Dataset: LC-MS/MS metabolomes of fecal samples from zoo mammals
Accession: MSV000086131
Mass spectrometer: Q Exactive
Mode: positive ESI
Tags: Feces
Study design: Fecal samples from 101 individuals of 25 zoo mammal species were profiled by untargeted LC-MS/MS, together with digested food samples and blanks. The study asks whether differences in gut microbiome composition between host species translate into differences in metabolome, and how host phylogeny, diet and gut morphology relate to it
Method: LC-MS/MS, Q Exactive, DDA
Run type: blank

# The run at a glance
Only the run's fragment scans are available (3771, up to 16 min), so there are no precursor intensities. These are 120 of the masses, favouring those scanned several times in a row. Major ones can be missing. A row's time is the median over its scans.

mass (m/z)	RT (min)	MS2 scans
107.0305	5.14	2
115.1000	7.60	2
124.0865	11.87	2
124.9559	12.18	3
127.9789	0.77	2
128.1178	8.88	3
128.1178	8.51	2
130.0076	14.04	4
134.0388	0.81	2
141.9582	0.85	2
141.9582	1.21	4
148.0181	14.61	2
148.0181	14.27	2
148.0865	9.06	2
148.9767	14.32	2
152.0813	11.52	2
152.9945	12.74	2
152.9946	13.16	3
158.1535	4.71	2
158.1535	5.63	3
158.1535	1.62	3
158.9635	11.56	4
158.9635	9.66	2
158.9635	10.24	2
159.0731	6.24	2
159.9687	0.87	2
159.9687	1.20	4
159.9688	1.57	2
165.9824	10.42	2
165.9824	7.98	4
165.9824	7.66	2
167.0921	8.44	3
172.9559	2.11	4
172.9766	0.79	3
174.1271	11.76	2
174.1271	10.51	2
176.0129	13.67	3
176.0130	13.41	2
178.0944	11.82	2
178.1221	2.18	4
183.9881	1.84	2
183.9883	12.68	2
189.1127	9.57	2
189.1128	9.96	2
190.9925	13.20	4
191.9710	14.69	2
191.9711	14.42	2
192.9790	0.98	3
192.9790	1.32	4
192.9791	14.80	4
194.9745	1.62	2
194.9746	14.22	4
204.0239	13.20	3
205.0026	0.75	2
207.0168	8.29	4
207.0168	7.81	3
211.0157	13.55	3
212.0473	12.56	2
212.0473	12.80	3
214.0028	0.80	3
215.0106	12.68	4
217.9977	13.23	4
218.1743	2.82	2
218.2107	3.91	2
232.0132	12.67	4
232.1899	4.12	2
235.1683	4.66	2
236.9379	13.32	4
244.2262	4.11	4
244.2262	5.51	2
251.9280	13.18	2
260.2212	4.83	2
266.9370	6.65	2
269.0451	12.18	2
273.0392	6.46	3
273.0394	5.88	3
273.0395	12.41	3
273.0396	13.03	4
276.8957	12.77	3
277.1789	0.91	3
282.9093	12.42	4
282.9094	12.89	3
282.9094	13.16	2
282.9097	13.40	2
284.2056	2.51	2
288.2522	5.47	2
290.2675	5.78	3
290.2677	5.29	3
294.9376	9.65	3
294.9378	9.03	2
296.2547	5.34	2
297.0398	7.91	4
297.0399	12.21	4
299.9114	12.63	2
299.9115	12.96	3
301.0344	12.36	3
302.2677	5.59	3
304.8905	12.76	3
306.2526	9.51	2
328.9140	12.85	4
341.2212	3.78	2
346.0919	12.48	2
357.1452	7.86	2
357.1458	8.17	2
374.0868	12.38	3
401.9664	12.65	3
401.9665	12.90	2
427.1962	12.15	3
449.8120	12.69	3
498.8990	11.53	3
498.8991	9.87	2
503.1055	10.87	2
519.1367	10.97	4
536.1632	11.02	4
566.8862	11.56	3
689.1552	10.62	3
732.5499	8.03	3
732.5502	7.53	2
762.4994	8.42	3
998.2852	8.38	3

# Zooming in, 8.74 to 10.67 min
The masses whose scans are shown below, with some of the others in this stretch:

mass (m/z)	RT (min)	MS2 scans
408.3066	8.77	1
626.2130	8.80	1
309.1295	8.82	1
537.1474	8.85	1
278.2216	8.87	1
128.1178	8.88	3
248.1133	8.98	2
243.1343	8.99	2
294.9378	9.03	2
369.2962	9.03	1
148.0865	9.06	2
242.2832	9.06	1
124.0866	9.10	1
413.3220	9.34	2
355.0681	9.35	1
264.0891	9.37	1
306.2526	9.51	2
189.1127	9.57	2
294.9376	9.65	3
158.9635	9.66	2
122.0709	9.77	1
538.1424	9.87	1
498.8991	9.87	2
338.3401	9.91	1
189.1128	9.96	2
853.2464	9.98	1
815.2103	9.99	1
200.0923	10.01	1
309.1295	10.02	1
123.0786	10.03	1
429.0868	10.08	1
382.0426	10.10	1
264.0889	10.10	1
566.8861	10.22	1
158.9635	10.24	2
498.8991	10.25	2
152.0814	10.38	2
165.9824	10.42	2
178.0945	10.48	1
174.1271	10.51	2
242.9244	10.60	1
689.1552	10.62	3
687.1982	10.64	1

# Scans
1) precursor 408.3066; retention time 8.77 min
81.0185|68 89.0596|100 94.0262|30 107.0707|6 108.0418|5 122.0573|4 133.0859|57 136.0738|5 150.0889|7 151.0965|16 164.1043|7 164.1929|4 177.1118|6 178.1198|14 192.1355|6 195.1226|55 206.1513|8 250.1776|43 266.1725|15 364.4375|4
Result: Ion formula probably C22H43NNaO4+. Confidence 0.67.
Peak assignments:
- m/z 266.1725 C13H25NNaO3+ loss of C9H18O
- m/z 250.1776 C13H25NNaO2+ loss of C9H18O2
- m/z 206.1513 C11H21NNaO+
- m/z 192.1355 C10H19NNaO+
- m/z 178.1198 C9H17NNaO+
- m/z 164.1043 C8H15NNaO+
- m/z 151.0965 C6H15O4+
- m/z 150.0889 C7H13NNaO+
- m/z 136.0738 C6H11NNaO+
- m/z 108.0418 C4H7NNaO+
- m/z 107.0707 C4H11O3+
- m/z 94.0262 C3H5NNaO+

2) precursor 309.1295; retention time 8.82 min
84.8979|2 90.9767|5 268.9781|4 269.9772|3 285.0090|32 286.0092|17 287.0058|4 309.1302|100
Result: Likely siloxane background ion. Confidence 0.95.

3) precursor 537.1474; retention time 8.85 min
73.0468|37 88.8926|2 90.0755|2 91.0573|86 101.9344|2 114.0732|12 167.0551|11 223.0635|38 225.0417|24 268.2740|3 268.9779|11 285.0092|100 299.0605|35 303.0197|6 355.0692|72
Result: Likely siloxane background ion. Confidence 0.95.

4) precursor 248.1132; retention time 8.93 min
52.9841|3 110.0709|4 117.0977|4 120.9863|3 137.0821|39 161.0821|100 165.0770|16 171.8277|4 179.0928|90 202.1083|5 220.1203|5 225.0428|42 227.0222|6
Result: Ion formula probably C11H14N5O2+. Confidence 0.51.
Peak assignments:
- m/z 202.1083 C10H12N5+ loss of CH2O2
- m/z 179.0928 C8H11N4O+ loss of C3H3NO
- m/z 165.0770 C7H9N4O+ loss of C4H5NO
- m/z 161.0821 C8H9N4+ loss of C3H5NO2
- m/z 137.0821 C6H9N4+ loss of C5H5NO2

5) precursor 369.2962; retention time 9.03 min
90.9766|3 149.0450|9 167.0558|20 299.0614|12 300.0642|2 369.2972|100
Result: Likely siloxane background ion. Confidence 0.95.

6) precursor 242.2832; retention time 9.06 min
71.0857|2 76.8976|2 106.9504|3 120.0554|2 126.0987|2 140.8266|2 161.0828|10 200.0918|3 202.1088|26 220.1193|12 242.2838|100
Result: By mass alone: 71.0857 C5H11+.

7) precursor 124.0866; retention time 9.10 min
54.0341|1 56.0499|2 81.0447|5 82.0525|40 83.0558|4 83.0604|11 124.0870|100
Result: Likely formula C6H9N3 ([M+H]+, ion C6H10N3+). Confidence 0.84.
Peak assignments:
- m/z 124.0870 C6H10N3+ precursor
- m/z 83.0604 C4H7N2+ loss of C2H3N
- m/z 81.0447 C4H5N2+ loss of C2H5N
- m/z 56.0499 C3H6N+ loss of C3H4N2

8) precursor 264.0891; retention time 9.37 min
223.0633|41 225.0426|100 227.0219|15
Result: Likely siloxane background ion. Confidence 0.95.

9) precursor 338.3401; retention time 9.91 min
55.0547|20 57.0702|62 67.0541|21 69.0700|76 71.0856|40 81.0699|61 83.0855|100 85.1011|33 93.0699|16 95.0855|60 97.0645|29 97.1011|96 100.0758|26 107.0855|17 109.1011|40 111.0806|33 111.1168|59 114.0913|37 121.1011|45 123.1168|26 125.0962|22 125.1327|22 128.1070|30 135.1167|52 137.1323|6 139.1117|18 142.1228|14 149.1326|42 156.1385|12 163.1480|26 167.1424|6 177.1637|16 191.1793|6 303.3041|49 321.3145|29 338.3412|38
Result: Likely formula C22H43NO ([M+H]+, ion C22H44NO+). Confidence 0.95. Class: Fatty Acyls.
Peak assignments:
- m/z 338.3412 C22H44NO+ precursor
- m/z 321.3145 C22H41O+ loss of NH3
- m/z 303.3041 C22H39+ loss of H2O + NH3
- m/z 177.1637 C13H21+
- m/z 167.1424 C11H19O+ loss of C11H25N
- m/z 163.1480 C12H19+
- m/z 156.1385 C9H18NO+ loss of C13H26
- m/z 149.1326 C11H17+
- m/z 142.1228 C8H16NO+ loss of C14H28
- m/z 139.1117 C9H15O+ loss of C13H29N
- m/z 137.1323 C10H17+
- m/z 135.1167 C10H15+
- m/z 128.1070 C7H14NO+
- m/z 125.1327 C9H17+
- m/z 125.0962 C8H13O+
- m/z 123.1168 C9H15+
- m/z 121.1011 C9H13+
- m/z 114.0913 C6H12NO+
- m/z 111.1168 C8H15+
- m/z 111.0806 C7H11O+
- m/z 109.1011 C8H13+
- m/z 107.0855 C8H11+
- m/z 100.0758 C5H10NO+
- m/z 97.1011 C7H13+
- m/z 97.0645 C6H9O+
- m/z 95.0855 C7H11+
- m/z 93.0699 C7H9+
- m/z 85.1011 C6H13+
- m/z 83.0855 C6H11+
- m/z 81.0699 C6H9+
- m/z 71.0856 C5H11+
- m/z 69.0700 C5H9+
- m/z 67.0541 C5H7+
- m/z 57.0702 C4H9+
- m/z 55.0547 C4H7+

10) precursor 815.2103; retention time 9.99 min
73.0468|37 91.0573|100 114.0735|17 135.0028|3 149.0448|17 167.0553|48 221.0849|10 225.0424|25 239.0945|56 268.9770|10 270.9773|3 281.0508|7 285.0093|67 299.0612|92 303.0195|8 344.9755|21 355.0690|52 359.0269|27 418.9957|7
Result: Likely siloxane background ion. Confidence 0.95.

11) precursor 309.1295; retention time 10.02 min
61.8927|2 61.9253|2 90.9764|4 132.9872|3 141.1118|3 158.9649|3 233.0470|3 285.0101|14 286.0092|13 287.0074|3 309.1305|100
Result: Likely siloxane background ion. Confidence 0.95.

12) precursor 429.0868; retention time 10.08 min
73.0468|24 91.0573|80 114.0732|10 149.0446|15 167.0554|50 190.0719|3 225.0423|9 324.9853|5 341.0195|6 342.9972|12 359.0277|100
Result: Likely siloxane background ion. Confidence 0.95.

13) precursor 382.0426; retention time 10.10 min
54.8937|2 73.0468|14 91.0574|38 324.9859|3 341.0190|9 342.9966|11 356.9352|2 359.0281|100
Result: Likely siloxane background ion. Confidence 0.95.

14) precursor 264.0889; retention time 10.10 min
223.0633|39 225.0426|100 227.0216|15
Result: Likely siloxane background ion. Confidence 0.95.

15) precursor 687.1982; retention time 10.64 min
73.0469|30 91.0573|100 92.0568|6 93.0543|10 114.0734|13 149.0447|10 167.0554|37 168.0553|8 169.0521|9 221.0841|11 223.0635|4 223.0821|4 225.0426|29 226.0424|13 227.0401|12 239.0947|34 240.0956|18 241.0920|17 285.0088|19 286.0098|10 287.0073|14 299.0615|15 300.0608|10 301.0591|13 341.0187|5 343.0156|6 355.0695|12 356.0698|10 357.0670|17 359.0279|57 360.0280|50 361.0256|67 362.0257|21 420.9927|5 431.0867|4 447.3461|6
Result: By mass alone: 168.0553 C10H6N3+, 149.0447 C5H9O5+, 93.0543 C3H9O3+.

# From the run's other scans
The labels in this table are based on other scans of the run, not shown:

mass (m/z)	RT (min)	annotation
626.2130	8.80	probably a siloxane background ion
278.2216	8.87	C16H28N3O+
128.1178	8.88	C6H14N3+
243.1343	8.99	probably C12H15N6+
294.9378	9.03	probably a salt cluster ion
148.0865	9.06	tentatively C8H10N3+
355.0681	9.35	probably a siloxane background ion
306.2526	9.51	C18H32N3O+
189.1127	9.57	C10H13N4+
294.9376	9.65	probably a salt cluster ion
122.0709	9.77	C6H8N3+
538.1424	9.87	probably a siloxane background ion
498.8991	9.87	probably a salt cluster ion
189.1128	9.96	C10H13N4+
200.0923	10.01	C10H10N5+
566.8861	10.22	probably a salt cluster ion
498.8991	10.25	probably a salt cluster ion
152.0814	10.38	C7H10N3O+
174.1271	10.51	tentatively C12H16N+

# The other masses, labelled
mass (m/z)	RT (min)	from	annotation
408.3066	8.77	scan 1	tentatively C22H43NNaO4+
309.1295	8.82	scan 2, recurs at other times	probably a siloxane background ion (perhaps background, or a peak's tail)
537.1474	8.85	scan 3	probably a siloxane background ion
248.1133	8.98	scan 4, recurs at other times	tentatively C11H14N5O2+ (perhaps background, or a peak's tail)
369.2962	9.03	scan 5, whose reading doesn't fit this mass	unassigned
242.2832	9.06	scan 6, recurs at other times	unassigned (perhaps background, or a peak's tail)
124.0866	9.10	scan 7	probably C6H9N3 [M+H]+
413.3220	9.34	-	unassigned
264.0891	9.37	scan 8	probably a siloxane background ion
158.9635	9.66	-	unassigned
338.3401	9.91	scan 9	probably C22H43NO [M+H]+
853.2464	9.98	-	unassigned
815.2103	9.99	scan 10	probably a siloxane background ion
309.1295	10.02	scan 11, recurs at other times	probably a siloxane background ion (perhaps background, or a peak's tail)
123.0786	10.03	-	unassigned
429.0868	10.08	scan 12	probably a siloxane background ion
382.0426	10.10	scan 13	probably a siloxane background ion
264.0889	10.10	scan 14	probably a siloxane background ion
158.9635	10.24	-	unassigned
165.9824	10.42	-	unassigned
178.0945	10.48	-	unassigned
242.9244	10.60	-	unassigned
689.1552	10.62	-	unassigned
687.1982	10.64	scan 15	unassigned